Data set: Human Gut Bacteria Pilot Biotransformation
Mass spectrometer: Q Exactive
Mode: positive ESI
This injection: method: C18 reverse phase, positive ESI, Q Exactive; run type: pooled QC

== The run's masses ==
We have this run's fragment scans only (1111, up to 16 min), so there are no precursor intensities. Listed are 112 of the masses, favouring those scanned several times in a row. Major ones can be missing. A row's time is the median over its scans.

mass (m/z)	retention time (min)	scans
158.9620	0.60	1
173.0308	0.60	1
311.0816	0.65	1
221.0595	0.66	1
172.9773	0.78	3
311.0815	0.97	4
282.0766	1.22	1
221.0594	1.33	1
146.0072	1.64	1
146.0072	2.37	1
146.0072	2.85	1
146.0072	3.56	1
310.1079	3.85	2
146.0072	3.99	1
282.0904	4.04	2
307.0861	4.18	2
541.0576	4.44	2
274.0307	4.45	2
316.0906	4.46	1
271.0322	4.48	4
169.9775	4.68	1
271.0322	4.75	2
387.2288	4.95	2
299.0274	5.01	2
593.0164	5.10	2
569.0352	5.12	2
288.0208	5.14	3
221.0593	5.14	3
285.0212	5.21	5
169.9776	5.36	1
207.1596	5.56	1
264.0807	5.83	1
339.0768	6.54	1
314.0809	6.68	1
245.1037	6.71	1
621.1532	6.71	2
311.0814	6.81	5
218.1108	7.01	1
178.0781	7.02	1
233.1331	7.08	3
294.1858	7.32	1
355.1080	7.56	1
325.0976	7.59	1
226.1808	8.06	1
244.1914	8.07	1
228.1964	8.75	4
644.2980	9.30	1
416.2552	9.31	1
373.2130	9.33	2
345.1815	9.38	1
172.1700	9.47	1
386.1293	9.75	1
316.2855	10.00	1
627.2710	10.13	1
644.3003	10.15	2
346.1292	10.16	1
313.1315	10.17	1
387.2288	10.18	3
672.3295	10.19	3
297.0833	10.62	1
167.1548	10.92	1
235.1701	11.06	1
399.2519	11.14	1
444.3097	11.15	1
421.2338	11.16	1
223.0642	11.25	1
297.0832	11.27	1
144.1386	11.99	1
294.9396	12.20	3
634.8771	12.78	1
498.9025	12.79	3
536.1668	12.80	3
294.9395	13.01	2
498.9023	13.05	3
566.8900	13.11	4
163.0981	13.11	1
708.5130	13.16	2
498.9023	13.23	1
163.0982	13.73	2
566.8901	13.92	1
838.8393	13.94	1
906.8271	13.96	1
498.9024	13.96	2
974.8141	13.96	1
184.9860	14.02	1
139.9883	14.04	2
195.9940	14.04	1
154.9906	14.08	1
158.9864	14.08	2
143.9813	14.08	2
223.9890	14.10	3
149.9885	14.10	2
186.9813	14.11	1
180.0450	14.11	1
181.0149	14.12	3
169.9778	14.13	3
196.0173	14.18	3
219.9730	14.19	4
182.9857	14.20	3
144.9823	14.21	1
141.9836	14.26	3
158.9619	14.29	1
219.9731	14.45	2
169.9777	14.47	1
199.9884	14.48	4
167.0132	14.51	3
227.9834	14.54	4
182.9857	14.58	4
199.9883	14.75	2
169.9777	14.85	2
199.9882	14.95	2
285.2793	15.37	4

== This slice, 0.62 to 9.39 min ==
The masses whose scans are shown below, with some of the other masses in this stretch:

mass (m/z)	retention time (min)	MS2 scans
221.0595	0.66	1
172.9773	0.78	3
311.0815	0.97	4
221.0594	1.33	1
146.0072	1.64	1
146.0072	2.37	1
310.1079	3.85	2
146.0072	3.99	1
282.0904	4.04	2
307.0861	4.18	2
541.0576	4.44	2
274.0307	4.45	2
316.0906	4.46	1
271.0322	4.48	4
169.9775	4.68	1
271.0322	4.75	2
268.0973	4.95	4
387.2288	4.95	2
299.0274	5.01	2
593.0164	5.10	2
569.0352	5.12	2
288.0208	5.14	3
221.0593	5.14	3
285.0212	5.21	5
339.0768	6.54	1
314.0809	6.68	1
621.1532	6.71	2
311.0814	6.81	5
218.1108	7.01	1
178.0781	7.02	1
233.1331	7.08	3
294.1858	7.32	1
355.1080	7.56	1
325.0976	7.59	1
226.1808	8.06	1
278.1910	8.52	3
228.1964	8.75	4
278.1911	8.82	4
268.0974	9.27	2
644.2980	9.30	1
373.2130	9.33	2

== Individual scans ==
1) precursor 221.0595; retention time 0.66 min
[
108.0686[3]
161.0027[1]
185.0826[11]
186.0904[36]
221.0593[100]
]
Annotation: Ion C10H10ClN4+, likely [M+H]+ of C10H9ClN4; structure open.
Ranked candidates for C10H9ClN4 [M+H]+: 4-N-(6-chloropyridazin-3-yl)benzene-1,4-diamine, Nc1ccc(Nc2ccc(Cl)nn2)cc1 (15%) | 4-N-(5-chloropyrimidin-2-yl)benzene-1,4-diamine, Nc1ccc(Nc2ncc(Cl)cn2)cc1 (4%) | Nc1ccc(Nc2nccc(Cl)n2)cc1 (in silico) (3%) | none of these (78%)
Peaks: 221.0593 C10H10ClN4+ precursor | 186.0904 C10H10N4+• | 185.0826 C10H9N4+ loss of HCl

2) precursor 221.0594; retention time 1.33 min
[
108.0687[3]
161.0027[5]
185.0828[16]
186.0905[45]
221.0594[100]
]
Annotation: Ion C10H10ClN4+, likely [M+H]+ of C10H9ClN4; structure open.
Ranked candidates for C10H9ClN4 [M+H]+: 4-N-(6-chloropyridazin-3-yl)benzene-1,4-diamine, Nc1ccc(Nc2ccc(Cl)nn2)cc1 (15%) | 4-N-(5-chloropyrimidin-2-yl)benzene-1,4-diamine, Nc1ccc(Nc2ncc(Cl)cn2)cc1 (4%) | Nc1ccc(Nc2nccc(Cl)n2)cc1 (in silico) (3%) | none of these (78%)
Peaks: 221.0594 C10H10ClN4+ precursor | 186.0905 C10H10N4+• | 185.0828 C10H9N4+ loss of HCl | 161.0027 C9H4ClN+•

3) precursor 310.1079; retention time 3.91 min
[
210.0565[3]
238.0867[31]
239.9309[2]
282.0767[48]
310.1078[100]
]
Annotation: Composition C18H16NO4+; not identified further.
Peaks: 310.1078 C18H16NO4+ precursor | 282.0767 C16H12NO4+ loss of C2H4 | 238.0867 C15H12NO2+ loss of C3H4O2 | 210.0565 C13H8NO2+

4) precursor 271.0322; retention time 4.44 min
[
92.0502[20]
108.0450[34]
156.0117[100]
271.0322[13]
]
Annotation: C9H10N4O2S2, seen as [M+H]+. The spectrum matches sulfamethizole, Cc1nnc(NS(=O)(=O)c2ccc(N)cc2)s1 (MSI level 2).
Peaks: 271.0322 C9H11N4O2S2+ precursor | 156.0117 C6H6NO2S+ from *S(=O)(=O)c1ccc(N)cc1 | 108.0450 C6H6NO+ | 92.0502 C6H6N+ from *c1ccc(N)cc1

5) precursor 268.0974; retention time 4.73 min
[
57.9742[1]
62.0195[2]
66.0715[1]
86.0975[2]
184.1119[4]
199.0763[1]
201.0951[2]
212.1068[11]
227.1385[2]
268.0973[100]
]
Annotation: Composition C16H14NO3+; not identified further.
Peaks: 268.0973 C16H14NO3+ precursor | 212.1068 C14H14NO+ loss of C2O2 | 199.0763 C13H11O2+ loss of C3H3NO | 184.1119 C13H14N+ loss of C3O3

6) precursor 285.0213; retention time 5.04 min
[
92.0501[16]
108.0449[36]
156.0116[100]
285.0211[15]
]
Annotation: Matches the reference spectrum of Sulfachloropyridazine. Formula C10H9ClN4O2S, ion [M+H]+, structure Nc1ccc(S(=O)(=O)Nc2ccc(Cl)nn2)cc1.
Peaks: 285.0211 C10H10ClN4O2S+ precursor | 156.0116 C6H6NO2S+ from *S(=O)(=O)c1ccc(N)cc1 | 108.0449 C6H6NO+ | 92.0501 C6H6N+ from *c1ccc(N)cc1

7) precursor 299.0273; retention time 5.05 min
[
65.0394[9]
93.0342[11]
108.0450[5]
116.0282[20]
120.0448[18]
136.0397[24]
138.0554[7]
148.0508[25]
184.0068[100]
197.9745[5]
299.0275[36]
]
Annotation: Ion C10H11N4O3S2+, likely [M+H]+ of C10H10N4O3S2; structure open.
Ranked candidates for C10H10N4O3S2 [M+H]+: Cc1nnc(NS(=O)(=O)c2ccc(NC=O)cc2)s1 (in silico) (22%) | none of these (78%)
Peaks: 299.0275 C10H11N4O3S2+ precursor | 184.0068 C7H6NO3S+ | 148.0508 C7H6N3O+ | 138.0554 C7H8NO2+ | 136.0397 C7H6NO2+ | 120.0448 C7H6NO+ | 116.0282 C3H6N3S+ | 108.0450 C6H6NO+ | 93.0342 C6H5O+ | 65.0394 C5H5+

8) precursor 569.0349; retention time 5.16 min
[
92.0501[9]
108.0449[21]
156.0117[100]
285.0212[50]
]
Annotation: Composition C20H19Cl2N8O4S2+; not identified further.
Peaks: 108.0449 C6H6NO+ | 92.0501 C6H6N+

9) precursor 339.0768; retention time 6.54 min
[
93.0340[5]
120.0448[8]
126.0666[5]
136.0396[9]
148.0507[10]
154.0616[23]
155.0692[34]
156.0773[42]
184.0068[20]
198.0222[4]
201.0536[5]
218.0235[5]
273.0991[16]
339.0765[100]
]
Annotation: Ion C13H15N4O5S+, likely [M+H]+ of C13H14N4O5S; structure open.
Ranked candidates for C13H14N4O5S [M+H]+: COc1cc(NS(=O)(=O)c2ccc(NC=O)cc2)nc(OC)n1 (49%) | COc1cc(OC)nc(NS(=O)(=O)c2ccc(NC=O)cc2)n1 (in silico) (6%) | none of these (45%)
Peaks: 339.0765 C13H15N4O5S+ precursor | 273.0991 C13H13N4O3+ loss of H2O2S | 218.0235 C6H8N3O4S+ | 201.0536 C10H7N3O2+• | 198.0222 C8H8NO3S+ | 184.0068 C7H6NO3S+ | 156.0773 C6H10N3O2+ | 155.0692 C6H9N3O2+• | 154.0616 C6H8N3O2+ | 148.0507 C7H6N3O+ | 136.0396 C7H6NO2+ | 126.0666 C5H8N3O+ | 120.0448 C7H6NO+ | 93.0340 C6H5O+

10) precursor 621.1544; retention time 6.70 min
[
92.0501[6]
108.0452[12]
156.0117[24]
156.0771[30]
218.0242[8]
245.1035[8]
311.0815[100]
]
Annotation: Composition C24H29N8O8S2+; not identified further. Class: Benzene and substituted derivatives.
Peaks: 156.0771 C6H10N3O2+ | 156.0117 C6H6NO2S+ | 108.0452 C6H6NO+ | 92.0501 C6H6N+

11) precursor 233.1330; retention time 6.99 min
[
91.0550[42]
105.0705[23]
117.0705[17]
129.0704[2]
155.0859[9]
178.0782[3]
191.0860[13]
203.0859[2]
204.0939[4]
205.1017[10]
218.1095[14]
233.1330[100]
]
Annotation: Composition C18H17+; not identified further.
Peaks: 233.1330 C18H17+ precursor | 218.1095 C17H14+• | 205.1017 C16H13+ loss of C2H4 | 203.0859 C16H11+ loss of C2H6 | 191.0860 C15H11+ loss of C3H6 | 155.0859 C12H11+ loss of C6H6 | 129.0704 C10H9+ | 117.0705 C9H9+ | 105.0705 C8H9+ | 91.0550 C7H7+

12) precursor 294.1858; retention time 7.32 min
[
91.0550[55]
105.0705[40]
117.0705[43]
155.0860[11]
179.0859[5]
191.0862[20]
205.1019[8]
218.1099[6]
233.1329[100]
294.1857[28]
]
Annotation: Composition C20H24NO+; not identified further.
Peaks: 294.1857 C20H24NO+ precursor | 233.1329 C18H17+ loss of C2H7NO | 205.1019 C16H13+ loss of C4H11NO | 191.0862 C15H11+ | 179.0859 C14H11+ | 155.0860 C12H11+ | 117.0705 C9H9+ | 105.0705 C8H9+ | 91.0550 C7H7+

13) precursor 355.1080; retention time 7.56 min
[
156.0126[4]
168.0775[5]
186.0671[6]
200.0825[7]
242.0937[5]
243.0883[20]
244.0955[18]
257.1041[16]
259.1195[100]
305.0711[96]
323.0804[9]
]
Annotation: Ion C14H19N4O5S+, likely [M+H]+ of C14H18N4O5S; structure open.
Peaks: 305.0711 C13H13N4O3S+ | 259.1195 C13H15N4O2+ loss of CH4O3S | 257.1041 C13H13N4O2+ | 244.0955 C12H12N4O2+• | 243.0883 C12H11N4O2+ | 242.0937 C13H12N3O2+ | 200.0825 C11H10N3O+ | 186.0671 C10H8N3O+ | 168.0775 C7H10N3O2+ | 156.0126 C6H6NO2S+

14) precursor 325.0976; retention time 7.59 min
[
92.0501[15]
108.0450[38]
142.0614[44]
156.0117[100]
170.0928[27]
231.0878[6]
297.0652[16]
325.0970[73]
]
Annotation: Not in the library, but it fragments like sulfacytine (CCn1ccc(NS(=O)(=O)c2ccc(N)cc2)nc1=O) offset by +30.0106 = +CH2O. 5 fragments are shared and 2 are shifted. Likely C13H16N4O4S, observed as [M+H]+. The link is tentative.
Peaks: 325.0970 C13H17N4O4S+ precursor | 170.0928 C7H12N3O2+ | 156.0117 C6H6NO2S+ | 142.0614 C5H8N3O2+ | 108.0450 C6H6NO+ | 92.0501 C6H6N+

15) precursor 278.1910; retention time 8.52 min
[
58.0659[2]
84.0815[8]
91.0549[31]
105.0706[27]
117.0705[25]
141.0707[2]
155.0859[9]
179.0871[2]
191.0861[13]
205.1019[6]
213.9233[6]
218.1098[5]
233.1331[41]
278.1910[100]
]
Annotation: Composition C20H24N+; not identified further.
Peaks: 278.1910 C20H24N+ precursor | 233.1331 C18H17+ loss of C2H7N | 218.1098 C17H14+• | 205.1019 C16H13+ loss of C4H11N | 191.0861 C15H11+ loss of C5H13N | 179.0871 C14H11+ loss of C6H13N | 155.0859 C12H11+ | 141.0707 C11H9+ | 117.0705 C9H9+ | 105.0706 C8H9+ | 91.0549 C7H7+ | 84.0815 C5H10N+ | 58.0659 C3H8N+

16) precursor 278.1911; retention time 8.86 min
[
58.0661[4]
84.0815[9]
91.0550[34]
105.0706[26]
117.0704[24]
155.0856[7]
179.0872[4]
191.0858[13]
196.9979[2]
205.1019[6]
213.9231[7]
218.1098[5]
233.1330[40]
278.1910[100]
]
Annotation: Composition C20H24N+; not identified further. Class: Dibenzocycloheptenes.
Peaks: 278.1910 C20H24N+ precursor | 233.1330 C18H17+ loss of C2H7N | 218.1098 C17H14+• | 205.1019 C16H13+ loss of C4H11N | 191.0858 C15H11+ loss of C5H13N | 179.0872 C14H11+ loss of C6H13N | 155.0856 C12H11+ | 117.0704 C9H9+ | 105.0706 C8H9+ | 91.0550 C7H7+ | 84.0815 C5H10N+ | 58.0661 C3H8N+

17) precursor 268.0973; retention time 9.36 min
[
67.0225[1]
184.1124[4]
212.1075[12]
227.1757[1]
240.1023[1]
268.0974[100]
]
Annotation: Composition C16H14NO3+; not identified further.
Peaks: 268.0974 C16H14NO3+ precursor | 240.1023 C15H14NO2+ loss of CO | 212.1075 C14H14NO+ loss of C2O2 | 184.1124 C13H14N+ loss of C3O3

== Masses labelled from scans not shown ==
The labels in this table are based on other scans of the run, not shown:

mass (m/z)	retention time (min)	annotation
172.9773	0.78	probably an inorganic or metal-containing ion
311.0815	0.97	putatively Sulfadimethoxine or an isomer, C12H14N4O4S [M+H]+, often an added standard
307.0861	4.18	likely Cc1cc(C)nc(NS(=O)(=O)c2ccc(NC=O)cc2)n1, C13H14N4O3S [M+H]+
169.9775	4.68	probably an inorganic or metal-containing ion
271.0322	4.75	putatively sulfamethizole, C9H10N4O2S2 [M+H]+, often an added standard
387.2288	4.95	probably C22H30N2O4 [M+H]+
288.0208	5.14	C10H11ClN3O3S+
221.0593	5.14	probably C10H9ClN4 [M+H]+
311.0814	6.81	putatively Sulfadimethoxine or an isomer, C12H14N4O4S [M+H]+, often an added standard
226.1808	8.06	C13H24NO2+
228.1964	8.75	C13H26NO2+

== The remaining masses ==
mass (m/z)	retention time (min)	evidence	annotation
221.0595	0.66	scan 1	probably C10H9ClN4 [M+H]+
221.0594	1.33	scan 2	probably C10H9ClN4 [M+H]+
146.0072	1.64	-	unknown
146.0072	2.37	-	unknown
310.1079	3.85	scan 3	C18H16NO4+
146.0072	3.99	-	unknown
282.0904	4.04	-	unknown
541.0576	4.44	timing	probably [2M+H]+ of the molecule that gives 271.0322 (putatively sulfamethizole), often an added standard
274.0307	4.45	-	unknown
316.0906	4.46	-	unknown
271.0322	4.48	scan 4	putatively sulfamethizole, C9H10N4O2S2 [M+H]+, often an added standard
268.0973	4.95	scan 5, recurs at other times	C16H14NO3+ (perhaps background, or a peak's tail)
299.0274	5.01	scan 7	probably C10H10N4O3S2 [M+H]+
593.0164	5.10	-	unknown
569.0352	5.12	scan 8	C20H19Cl2N8O4S2+
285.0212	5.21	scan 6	putatively Sulfachloropyridazine, C10H9ClN4O2S [M+H]+, often an added standard
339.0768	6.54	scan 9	probably C13H14N4O5S [M+H]+
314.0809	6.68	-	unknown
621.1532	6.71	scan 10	C24H29N8O8S2+
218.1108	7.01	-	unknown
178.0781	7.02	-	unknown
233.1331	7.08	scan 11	C18H17+
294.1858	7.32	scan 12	C20H24NO+
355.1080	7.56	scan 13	probably C14H18N4O5S [M+H]+
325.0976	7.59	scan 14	probably C13H16N4O4S [M+H]+
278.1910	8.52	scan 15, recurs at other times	C20H24N+ (perhaps background, or a peak's tail)
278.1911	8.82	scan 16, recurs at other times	C20H24N+ (perhaps background, or a peak's tail)
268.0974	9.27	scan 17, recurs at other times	C16H14NO3+ (perhaps background, or a peak's tail)
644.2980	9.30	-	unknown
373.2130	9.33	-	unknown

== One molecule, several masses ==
- At 4.48 min, 2 masses probably come from one molecule, putatively sulfamethizole (C9H10N4O2S2), often an added standard: 271.0322 [M+H]+ and 541.0576 [2M+H]+.